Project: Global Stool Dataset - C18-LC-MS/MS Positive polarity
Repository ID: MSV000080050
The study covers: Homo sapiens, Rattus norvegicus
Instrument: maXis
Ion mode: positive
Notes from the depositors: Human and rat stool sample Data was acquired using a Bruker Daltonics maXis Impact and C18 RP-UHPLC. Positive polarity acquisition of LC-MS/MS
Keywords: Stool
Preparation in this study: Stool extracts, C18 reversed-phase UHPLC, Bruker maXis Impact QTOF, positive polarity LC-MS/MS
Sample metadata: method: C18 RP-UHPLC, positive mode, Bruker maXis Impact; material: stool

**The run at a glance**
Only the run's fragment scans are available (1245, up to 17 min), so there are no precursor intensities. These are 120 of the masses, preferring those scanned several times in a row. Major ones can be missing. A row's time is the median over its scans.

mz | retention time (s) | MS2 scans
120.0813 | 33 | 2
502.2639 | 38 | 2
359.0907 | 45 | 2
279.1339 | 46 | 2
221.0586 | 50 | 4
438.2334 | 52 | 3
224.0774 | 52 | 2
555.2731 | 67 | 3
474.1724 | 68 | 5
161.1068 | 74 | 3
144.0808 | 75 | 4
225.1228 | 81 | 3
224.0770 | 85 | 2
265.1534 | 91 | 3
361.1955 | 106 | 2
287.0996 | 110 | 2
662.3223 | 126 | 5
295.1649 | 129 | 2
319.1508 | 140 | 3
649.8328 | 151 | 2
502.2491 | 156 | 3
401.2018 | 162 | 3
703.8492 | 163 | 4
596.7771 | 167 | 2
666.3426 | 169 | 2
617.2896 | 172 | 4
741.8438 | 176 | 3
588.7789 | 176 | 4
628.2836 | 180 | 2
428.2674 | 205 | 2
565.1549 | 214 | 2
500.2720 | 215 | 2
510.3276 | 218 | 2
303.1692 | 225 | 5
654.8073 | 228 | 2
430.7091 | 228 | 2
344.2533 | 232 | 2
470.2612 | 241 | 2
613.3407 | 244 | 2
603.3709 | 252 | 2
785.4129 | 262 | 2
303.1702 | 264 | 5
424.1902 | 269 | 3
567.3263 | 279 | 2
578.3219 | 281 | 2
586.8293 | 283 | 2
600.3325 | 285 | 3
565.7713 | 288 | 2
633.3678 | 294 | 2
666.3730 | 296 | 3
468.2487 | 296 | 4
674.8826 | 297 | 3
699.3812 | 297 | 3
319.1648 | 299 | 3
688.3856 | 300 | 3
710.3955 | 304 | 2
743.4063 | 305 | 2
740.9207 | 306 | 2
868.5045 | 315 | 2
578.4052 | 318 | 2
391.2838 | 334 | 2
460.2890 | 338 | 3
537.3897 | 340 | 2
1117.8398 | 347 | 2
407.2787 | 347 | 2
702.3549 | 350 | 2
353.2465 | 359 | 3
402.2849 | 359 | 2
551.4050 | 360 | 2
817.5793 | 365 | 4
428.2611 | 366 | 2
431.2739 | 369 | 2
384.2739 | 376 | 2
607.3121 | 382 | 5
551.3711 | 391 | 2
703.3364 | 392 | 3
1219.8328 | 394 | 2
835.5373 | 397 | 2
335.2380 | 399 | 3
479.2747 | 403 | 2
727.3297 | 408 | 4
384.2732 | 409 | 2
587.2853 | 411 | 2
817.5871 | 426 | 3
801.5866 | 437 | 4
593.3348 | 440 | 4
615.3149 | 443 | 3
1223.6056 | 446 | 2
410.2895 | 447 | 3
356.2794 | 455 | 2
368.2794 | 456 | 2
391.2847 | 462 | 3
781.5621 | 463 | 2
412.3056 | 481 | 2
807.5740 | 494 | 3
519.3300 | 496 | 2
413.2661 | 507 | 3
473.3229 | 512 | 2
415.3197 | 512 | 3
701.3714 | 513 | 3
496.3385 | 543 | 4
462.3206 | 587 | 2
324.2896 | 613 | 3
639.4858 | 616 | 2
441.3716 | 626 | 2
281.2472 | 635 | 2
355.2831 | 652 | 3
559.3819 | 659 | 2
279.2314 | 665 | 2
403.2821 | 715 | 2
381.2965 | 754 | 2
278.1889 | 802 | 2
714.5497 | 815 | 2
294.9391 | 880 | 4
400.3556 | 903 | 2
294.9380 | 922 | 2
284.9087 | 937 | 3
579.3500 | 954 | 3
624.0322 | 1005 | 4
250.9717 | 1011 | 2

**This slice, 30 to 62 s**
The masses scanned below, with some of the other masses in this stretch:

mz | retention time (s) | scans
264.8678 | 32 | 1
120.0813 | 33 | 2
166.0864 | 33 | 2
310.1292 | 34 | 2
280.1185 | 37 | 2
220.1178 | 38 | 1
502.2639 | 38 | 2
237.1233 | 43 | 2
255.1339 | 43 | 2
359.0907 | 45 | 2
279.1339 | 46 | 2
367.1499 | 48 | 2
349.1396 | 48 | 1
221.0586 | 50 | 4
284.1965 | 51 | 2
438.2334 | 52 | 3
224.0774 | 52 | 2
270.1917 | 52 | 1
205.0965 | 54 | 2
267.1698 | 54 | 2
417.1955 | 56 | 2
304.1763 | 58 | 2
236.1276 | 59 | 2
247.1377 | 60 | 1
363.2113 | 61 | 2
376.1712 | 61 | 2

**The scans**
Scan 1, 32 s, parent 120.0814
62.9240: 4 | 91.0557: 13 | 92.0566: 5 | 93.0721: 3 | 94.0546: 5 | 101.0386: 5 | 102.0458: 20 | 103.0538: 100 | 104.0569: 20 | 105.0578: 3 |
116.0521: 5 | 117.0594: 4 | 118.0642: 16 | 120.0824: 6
Ion formula C8H10N+; adduct and structure open. This scan alone may not settle the call.
Annotated peaks:
m/z 102.0458 C8H6+•
m/z 103.0538 C8H7+ (loss of NH3)

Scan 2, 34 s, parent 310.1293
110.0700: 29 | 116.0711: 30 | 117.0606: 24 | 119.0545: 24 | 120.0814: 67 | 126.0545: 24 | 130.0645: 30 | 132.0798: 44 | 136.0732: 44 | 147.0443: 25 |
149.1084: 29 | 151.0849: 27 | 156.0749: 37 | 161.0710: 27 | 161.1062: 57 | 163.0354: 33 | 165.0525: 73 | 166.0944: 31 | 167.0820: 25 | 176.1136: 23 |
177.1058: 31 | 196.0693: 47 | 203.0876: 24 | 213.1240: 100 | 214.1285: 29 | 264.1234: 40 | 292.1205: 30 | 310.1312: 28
Ion formula C15H20NO6+; adduct and structure open. This scan alone may not settle the call. Much of the strong signal is not assigned to this ion.

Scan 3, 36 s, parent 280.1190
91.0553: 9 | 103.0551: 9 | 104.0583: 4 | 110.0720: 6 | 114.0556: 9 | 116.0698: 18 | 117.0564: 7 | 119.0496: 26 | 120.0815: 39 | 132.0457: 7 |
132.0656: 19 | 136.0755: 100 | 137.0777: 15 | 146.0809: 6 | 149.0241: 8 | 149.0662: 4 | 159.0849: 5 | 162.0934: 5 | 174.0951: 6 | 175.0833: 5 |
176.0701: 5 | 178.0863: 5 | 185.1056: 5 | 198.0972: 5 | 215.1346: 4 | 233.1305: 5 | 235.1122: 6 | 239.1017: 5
Best ion formula, uncertain: C14H18NO5+. This scan alone may not settle the call.
Annotated peaks:
m/z 103.0551 C8H7+ (loss of C6H11NO5)
m/z 114.0556 C5H8NO2+ (loss of C9H10O3)
m/z 116.0698 C5H10NO2+ (loss of C9H8O3)
m/z 119.0496 C8H7O+ (loss of C6H11NO4)
m/z 120.0815 C8H10N+ (loss of C6H8O5)
m/z 132.0656 C5H10NO3+ (loss of C9H8O2)
m/z 136.0755 C8H10NO+ (loss of C6H8O4)
m/z 146.0809 C6H12NO3+ (loss of C8H6O2)
m/z 176.0701 C10H10NO2+ (loss of C4H8O3)
m/z 178.0863 C10H12NO2+ (loss of C4H6O3)

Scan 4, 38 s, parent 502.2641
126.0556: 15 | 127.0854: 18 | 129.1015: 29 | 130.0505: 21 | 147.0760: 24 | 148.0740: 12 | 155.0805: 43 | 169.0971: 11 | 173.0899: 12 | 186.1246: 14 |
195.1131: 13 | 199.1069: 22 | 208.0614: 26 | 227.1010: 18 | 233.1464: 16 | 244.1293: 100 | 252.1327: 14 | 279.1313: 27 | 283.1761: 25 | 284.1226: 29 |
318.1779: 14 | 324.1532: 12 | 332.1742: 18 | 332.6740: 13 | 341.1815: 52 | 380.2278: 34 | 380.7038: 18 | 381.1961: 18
Low-mass fragments fit 126.0556 C6H8NO2+. No confident formula. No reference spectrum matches.

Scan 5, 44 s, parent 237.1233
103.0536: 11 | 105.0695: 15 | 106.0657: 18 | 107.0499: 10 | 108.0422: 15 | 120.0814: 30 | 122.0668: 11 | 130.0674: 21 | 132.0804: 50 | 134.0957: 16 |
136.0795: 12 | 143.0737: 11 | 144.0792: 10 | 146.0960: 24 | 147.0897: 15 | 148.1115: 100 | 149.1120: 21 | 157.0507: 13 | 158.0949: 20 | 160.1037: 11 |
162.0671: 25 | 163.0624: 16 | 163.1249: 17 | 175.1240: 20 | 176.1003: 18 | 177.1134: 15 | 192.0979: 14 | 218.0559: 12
Likely formula C12H16N2O3 ([M+H]+, ion C12H17N2O3+).
Annotated peaks:
m/z 103.0536 C8H7+ (loss of C4H10N2O3)
m/z 105.0695 C8H9+ (loss of C4H8N2O3)
m/z 106.0657 C7H8N+ (loss of C5H9NO3)
m/z 107.0499 C7H7O+ (loss of C5H10N2O2)
m/z 120.0814 C8H10N+ (loss of C4H7NO3)
m/z 132.0804 C9H10N+ (loss of C3H7NO3)
m/z 134.0957 C9H12N+ (loss of C3H5NO3)
m/z 143.0737 C10H9N+•
m/z 144.0792 C10H10N+ (loss of C2H7NO3)
m/z 146.0960 C10H12N+ (loss of C2H5NO3)
m/z 148.1115 C10H14N+ (loss of C2H3NO3)
m/z 157.0507 C10H7NO+•
m/z 158.0949 C11H12N+ (loss of CH5NO3)
m/z 162.0671 C10H10O2+•
m/z 163.0624 C9H9NO2+•

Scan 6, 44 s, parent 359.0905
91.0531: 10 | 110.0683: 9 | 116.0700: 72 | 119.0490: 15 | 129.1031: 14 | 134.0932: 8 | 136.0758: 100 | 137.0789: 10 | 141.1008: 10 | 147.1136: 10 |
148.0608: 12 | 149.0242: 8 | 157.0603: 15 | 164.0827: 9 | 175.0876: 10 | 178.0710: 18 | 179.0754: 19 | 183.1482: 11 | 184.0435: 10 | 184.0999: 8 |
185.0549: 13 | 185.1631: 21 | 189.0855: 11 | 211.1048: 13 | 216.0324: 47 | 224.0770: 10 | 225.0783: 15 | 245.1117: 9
Likely formula C14H18N2O7S ([M+H]+, ion C14H19N2O7S+).
Chance of each structure for C14H18N2O7S [M+H]+:
NC(Cc1ccc(OS(=O)(=O)O)cc1)C(=O)N1CCCC1C(=O)O (in silico): 0.20
something else: 0.80
Annotated peaks:
m/z 91.0531 C7H7+
m/z 116.0700 C5H10NO2+
m/z 119.0490 C8H7O+
m/z 129.1031 C6H13N2O+
m/z 136.0758 C8H10NO+
m/z 141.1008 C7H13N2O+
m/z 147.1136 C6H15N2O2+
m/z 148.0608 C5H10NO4+
m/z 157.0603 C6H9N2O3+
m/z 178.0710 C6H12NO5+ (loss of C8H7NO2S)
m/z 179.0754 C10H13NS+•
m/z 185.0549 C7H9N2O4+ (loss of C7H10O3S)
m/z 189.0855 C7H13N2O4+ (loss of C7H6O3S)
m/z 216.0324 C8H10NO4S+ (loss of C6H9NO3)
m/z 224.0770 C7H14NO7+ (loss of C7H5NS)
m/z 245.1117 C10H17N2O5+ (loss of C4H2O2S)

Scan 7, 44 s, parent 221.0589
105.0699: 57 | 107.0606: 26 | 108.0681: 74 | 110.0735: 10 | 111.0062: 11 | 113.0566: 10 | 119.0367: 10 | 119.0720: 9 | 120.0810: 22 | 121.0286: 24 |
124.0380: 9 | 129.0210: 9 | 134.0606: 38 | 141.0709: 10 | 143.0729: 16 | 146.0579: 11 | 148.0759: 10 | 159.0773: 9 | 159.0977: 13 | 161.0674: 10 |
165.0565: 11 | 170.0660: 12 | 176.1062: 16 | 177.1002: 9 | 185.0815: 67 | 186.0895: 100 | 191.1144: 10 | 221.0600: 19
Likely formula C10H9ClN4 ([M+H]+, ion C10H10ClN4+).
Annotated peaks:
m/z 105.0699 C8H9+ (loss of C2HClN4)
m/z 107.0606 C6H7N2+ (loss of C4H3ClN2)
m/z 108.0681 C6H8N2+•
m/z 120.0810 C8H10N+ (loss of C2ClN3)
m/z 129.0210 C5H6ClN2+ (loss of C5H4N2)
m/z 146.0579 C7H6N4+•
m/z 185.0815 C10H9N4+ (loss of HCl)
m/z 186.0895 C10H10N4+•
m/z 221.0600 precursor

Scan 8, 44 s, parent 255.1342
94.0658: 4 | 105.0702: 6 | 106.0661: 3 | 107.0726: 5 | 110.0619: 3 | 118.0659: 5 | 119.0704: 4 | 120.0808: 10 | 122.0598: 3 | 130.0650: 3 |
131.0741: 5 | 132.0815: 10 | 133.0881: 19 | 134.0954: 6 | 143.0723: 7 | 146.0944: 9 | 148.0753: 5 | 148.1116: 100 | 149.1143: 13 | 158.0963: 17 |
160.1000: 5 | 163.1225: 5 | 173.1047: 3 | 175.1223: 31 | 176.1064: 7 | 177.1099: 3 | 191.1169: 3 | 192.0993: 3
Likely formula C12H18N2O4 ([M+H]+, ion C12H19N2O4+).
Annotated peaks:
m/z 105.0702 C8H9+ (loss of C4H10N2O4)
m/z 118.0659 C8H8N+ (loss of C4H11NO4)
m/z 119.0704 C5H11O3+ (loss of C7H8N2O)
m/z 120.0808 C8H10N+ (loss of C4H9NO4)
m/z 132.0815 C9H10N+ (loss of C3H9NO4)
m/z 133.0881 C9H11N+•
m/z 134.0954 C9H12N+ (loss of C3H7NO4)
m/z 148.0753 C9H10NO+ (loss of C3H9NO3)
m/z 148.1116 C10H14N+ (loss of C2H5NO4)
m/z 158.0963 C11H12N+
m/z 163.1225 C10H15N2+ (loss of C2H4O4)
m/z 175.1223 C11H15N2+ (loss of CH4O4)
m/z 176.1064 C11H14NO+ (loss of CH5NO3)

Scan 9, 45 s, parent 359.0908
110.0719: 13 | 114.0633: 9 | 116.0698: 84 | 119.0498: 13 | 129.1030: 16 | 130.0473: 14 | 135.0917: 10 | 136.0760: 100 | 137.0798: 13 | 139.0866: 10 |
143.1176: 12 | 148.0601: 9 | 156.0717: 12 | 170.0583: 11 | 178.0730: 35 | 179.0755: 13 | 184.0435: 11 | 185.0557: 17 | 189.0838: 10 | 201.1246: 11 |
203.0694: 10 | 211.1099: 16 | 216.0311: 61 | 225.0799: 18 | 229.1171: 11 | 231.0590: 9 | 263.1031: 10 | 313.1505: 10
Likely formula C14H18N2O7S ([M+H]+, ion C14H19N2O7S+). This scan alone may not settle the call.
Chance of each structure for C14H18N2O7S [M+H]+:
NC(Cc1ccc(OS(=O)(=O)O)cc1)C(=O)N1CCCC1C(=O)O (in silico): 0.15
something else: 0.85
Annotated peaks:
m/z 116.0698 C5H10NO2+
m/z 119.0498 C8H7O+
m/z 129.1030 C6H13N2O+
m/z 135.0917 C8H11N2+
m/z 136.0760 C8H10NO+
m/z 139.0866 C7H11N2O+
m/z 143.1176 C7H15N2O+
m/z 148.0601 C5H10NO4+
m/z 178.0730 C9H10N2O2+•
m/z 185.0557 C7H9N2O4+ (loss of C7H10O3S)
m/z 203.0694 C12H11O3+ (loss of C2H8N2O4S)
m/z 216.0311 C8H10NO4S+ (loss of C6H9NO3)
m/z 229.1171 C10H17N2O4+ (loss of C4H2O3S)
m/z 263.1031 C13H15N2O4+ (loss of CH4O3S)

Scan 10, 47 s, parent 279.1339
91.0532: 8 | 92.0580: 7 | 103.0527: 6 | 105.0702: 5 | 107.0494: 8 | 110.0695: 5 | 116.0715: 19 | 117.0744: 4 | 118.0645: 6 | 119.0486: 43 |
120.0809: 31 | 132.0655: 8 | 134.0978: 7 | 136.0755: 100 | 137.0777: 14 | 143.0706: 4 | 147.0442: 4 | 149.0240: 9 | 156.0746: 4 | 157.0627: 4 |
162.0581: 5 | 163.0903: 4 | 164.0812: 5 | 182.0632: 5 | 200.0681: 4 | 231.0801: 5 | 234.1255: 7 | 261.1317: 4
[M+H]+ of C14H18N2O4; a weak lead is tyrosyl-proline, NC(Cc1ccc(O)cc1)C(=O)N1CCCC1C(=O)O or something close to it. Class: Carboxylic acids and derivatives.
Annotated peaks:
m/z 91.0532 C7H7+ (loss of C7H12N2O4)
m/z 105.0702 C8H9+ (loss of C6H10N2O4)
m/z 107.0494 C7H7O+ (loss of C7H12N2O3)
m/z 116.0715 C5H10NO2+ (loss of C9H9NO2)
m/z 118.0645 C8H8N+ (loss of C6H11NO4)
m/z 119.0486 C8H7O+ (loss of C6H12N2O3)
m/z 120.0809 C8H10N+ (loss of C6H9NO4)
m/z 132.0655 C5H10NO3+ (loss of C9H9NO)
m/z 136.0755 C8H10NO+ (loss of C6H9NO3)
m/z 143.0706 C7H11O3+ (loss of C7H8N2O)
m/z 147.0442 C9H7O2+ (loss of C5H12N2O2)
m/z 149.0240 C8H5O3+ (loss of C6H14N2O)

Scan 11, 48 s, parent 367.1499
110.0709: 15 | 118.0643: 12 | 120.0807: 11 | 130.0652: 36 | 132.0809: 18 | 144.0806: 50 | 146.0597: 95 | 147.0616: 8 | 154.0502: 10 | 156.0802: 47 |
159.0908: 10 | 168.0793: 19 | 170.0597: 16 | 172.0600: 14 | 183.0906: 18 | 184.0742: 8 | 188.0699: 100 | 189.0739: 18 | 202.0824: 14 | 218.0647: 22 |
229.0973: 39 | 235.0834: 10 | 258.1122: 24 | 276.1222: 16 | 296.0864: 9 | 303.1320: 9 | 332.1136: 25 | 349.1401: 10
C17H22N2O7, [M+H]+: 1-beta-D-Glucopyranosyl-L-tryptophan or an isomer (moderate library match). NC(Cc1cn(C2OC(CO)C(O)C(O)C2O)c2ccccc12)C(=O)O.
Annotated peaks:
m/z 118.0643 C8H8N+
m/z 130.0652 C9H8N+
m/z 132.0809 C9H10N+
m/z 144.0806 C10H10N+
m/z 146.0597 C9H8NO+
m/z 154.0502 C7H8NO3+
m/z 156.0802 C11H10N+
m/z 159.0908 C10H11N2+
m/z 168.0793 C12H10N+ (loss of C5H13NO7)
m/z 170.0597 C11H8NO+ (loss of C6H15NO6)
m/z 172.0600 C7H10NO4+ (loss of C10H13NO3)
m/z 183.0906 C12H11N2+ (loss of C5H12O7)
m/z 188.0699 C11H10NO2+ (loss of C6H13NO5)
m/z 218.0647 C8H12NO6+ (loss of C9H11NO)
m/z 229.0973 C13H13N2O2+ (loss of C4H10O5)
m/z 258.1122 C15H16NO3+ (loss of C2H7NO4)
m/z 276.1222 C15H18NO4+ (loss of C2H5NO3)
m/z 303.1320 C16H19N2O4+ (loss of CH2O2 + H2O)
m/z 332.1136 C17H18NO6+ (loss of H2O + NH3)

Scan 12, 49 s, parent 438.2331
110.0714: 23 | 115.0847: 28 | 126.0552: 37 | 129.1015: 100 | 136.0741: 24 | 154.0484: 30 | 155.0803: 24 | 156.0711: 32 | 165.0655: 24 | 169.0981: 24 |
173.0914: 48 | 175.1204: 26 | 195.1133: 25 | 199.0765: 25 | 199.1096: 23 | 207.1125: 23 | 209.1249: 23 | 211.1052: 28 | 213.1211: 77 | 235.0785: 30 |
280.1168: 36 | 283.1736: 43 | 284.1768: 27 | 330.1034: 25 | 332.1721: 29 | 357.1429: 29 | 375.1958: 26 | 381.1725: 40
Low-mass fragments fit 126.0552 C6H8NO2+. No confident formula. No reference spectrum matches.

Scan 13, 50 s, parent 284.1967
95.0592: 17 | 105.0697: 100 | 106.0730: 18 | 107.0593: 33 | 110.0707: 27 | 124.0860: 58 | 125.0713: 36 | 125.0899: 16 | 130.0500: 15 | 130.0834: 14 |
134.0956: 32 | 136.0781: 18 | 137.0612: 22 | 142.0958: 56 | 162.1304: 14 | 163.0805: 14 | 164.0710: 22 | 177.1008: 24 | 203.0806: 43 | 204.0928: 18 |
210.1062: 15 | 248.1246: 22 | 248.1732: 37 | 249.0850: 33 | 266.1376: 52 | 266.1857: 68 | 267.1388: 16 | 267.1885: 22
Best ion formula, uncertain: C14H26N3O3+.

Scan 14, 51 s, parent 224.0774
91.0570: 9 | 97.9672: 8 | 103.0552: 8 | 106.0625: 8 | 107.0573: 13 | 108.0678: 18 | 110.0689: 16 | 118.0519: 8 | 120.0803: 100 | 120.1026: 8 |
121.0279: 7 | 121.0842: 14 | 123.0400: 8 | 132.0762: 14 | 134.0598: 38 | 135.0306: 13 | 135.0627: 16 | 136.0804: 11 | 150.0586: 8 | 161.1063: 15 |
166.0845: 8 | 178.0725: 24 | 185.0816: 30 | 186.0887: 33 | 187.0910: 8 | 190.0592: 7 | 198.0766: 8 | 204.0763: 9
Best ion formula, uncertain: C8H10N5O3+. The call may need more than this one scan.

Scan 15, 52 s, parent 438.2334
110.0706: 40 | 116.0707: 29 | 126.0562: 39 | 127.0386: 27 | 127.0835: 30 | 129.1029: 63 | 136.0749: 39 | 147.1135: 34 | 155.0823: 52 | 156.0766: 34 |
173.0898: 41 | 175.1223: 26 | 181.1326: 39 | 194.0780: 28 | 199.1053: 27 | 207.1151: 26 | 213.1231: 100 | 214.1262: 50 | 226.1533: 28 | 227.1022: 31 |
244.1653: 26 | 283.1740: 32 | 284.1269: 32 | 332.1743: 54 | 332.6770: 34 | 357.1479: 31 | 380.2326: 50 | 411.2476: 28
Low-mass fragments fit 129.1029 C6H13N2O+, 116.0707 C5H10NO2+. No confident formula. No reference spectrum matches.

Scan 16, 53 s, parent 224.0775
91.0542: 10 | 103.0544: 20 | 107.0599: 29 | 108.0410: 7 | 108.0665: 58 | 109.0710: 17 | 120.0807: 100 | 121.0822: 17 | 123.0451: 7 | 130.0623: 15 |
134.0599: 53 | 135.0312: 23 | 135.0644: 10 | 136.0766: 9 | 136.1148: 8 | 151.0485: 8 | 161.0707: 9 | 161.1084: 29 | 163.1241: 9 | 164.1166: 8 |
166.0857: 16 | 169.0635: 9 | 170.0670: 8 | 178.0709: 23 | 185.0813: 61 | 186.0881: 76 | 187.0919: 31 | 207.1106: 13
Best ion formula, uncertain: C8H10N5O3+. The call may need more than this one scan.

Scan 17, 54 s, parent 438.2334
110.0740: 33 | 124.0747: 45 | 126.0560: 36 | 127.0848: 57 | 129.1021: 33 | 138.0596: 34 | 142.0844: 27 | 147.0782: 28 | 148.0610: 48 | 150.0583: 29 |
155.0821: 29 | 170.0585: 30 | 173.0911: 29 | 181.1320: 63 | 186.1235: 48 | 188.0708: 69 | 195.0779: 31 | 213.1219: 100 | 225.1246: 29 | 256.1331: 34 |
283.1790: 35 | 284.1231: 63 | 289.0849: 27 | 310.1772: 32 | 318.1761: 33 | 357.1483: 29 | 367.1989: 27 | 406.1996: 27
Low-mass fragments fit 173.0911 C7H13N2O3+. No confident formula. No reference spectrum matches.

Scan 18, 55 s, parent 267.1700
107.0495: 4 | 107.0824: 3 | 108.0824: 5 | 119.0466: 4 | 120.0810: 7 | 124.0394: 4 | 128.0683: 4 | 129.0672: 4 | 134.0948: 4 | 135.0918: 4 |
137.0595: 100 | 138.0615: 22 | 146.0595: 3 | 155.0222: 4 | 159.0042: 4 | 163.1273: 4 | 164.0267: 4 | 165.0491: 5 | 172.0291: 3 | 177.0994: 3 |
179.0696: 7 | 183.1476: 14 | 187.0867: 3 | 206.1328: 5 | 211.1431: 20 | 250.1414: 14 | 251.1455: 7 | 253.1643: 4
Likely formula C14H22N2O3 ([M+H]+, ion C14H23N2O3+). Class: Phenols.
Annotated peaks:
m/z 120.0810 C8H10N+ (loss of C6H13NO3)
m/z 135.0918 C8H11N2+ (loss of C6H12O3)
m/z 137.0595 C8H9O2+ (loss of C6H14N2O)
m/z 179.0696 C10H11O3+ (loss of C4H12N2)
m/z 183.1476 C10H19N2O+ (loss of C4H4O2)
m/z 211.1431 C11H19N2O2+ (loss of C3H4O)
m/z 250.1414 C14H20NO3+ (loss of NH3)

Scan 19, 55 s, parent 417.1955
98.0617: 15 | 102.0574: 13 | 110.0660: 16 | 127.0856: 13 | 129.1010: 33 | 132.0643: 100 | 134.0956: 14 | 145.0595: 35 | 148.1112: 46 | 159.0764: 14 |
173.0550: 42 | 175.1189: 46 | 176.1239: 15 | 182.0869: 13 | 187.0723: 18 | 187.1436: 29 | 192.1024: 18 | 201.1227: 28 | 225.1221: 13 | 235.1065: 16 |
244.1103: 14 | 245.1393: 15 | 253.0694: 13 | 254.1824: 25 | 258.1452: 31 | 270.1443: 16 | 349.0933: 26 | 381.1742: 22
Losses from the precursor: 2 H2O to 381.1742. Low-mass fragments fit 148.1112 C10H14N+, 145.0595 C5H9N2O3+, 134.0956 C9H12N+, 132.0643 C5H10NO3+. No confident formula. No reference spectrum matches.

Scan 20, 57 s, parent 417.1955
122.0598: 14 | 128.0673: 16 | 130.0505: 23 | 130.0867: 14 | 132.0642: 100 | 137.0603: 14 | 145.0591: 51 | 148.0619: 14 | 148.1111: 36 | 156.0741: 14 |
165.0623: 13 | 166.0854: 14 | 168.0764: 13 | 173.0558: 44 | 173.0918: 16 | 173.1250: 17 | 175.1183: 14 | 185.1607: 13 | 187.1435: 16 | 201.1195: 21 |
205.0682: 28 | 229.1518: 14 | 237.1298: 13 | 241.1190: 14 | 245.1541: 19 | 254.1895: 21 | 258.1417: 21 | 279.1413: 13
Losses from the precursor: C6H12O6 to 237.1298. Low-mass fragments fit 148.1111 C10H14N+, 137.0603 C8H9O2+, 132.0642 C5H10NO3+, 130.0867 C6H12NO2+. No confident formula. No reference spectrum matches.

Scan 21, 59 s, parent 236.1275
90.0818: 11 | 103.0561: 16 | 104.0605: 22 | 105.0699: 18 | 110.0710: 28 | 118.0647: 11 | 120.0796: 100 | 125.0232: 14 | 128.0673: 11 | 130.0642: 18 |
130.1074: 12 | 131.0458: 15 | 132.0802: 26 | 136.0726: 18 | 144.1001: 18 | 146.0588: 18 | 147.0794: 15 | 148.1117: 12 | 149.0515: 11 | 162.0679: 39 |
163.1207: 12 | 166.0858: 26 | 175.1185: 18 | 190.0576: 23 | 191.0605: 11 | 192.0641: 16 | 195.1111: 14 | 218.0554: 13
Likely formula C13H17NO3 ([M+H]+, ion C13H18NO3+).
Annotated peaks:
m/z 105.0699 C8H9+ (loss of C5H9NO3)
m/z 118.0647 C8H8N+ (loss of C5H10O3)
m/z 120.0796 C8H10N+ (loss of C5H8O3)
m/z 125.0232 C6H5O3+ (loss of C7H13N)
m/z 130.0642 C9H8N+ (loss of C4H10O3)
m/z 132.0802 C9H10N+ (loss of C4H8O3)
m/z 146.0588 C9H8NO+ (loss of C4H10O2)
m/z 147.0794 C10H11O+ (loss of C3H7NO2)
m/z 148.1117 C10H14N+ (loss of C3H4O3)
m/z 162.0679 C10H10O2+•
m/z 166.0858 C9H12NO2+ (loss of C4H6O)
m/z 192.0641 C10H10NO3+ (loss of C3H8)

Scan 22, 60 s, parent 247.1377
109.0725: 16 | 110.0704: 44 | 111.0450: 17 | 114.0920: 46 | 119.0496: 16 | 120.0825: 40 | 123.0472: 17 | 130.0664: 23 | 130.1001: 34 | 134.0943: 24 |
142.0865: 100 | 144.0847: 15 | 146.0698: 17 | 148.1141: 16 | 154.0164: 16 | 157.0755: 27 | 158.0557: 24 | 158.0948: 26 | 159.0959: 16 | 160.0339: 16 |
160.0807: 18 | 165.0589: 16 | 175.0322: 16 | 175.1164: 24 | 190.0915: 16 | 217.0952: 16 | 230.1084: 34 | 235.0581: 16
Low-mass fragments fit 110.0704 C5H8N3+. No confident formula. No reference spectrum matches.

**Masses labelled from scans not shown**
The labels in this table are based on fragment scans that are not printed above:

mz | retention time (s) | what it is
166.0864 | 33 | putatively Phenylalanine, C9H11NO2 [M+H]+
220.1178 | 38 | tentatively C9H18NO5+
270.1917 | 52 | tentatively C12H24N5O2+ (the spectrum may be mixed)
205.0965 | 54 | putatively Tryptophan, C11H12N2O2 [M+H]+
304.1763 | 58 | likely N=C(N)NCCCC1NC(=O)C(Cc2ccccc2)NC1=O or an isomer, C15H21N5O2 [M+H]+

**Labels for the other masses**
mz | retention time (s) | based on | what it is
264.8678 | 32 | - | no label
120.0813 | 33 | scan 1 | probably C8H10N+
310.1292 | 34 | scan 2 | probably C15H20NO6+ (the spectrum may be mixed)
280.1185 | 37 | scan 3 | tentatively C14H18NO5+
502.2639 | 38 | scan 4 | no label
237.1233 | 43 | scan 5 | probably C12H16N2O3 [M+H]+
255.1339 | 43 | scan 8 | probably C12H18N2O4 [M+H]+
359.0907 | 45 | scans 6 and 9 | probably C14H18N2O7S [M+H]+
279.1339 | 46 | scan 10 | tentatively tyrosyl-proline or an isomer, C14H18N2O4 [M+H]+
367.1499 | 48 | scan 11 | tentatively 1-beta-D-Glucopyranosyl-L-tryptophan or an isomer, C17H22N2O7 [M+H]+
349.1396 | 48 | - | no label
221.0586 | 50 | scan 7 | probably C10H9ClN4 [M+H]+
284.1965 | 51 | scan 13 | tentatively C14H26N3O3+
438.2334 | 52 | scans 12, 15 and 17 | no label
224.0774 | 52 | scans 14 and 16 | tentatively C8H10N5O3+
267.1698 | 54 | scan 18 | probably C14H22N2O3 [M+H]+
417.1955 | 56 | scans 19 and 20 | no label
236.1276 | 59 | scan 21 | probably C13H17NO3 [M+H]+
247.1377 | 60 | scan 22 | no label
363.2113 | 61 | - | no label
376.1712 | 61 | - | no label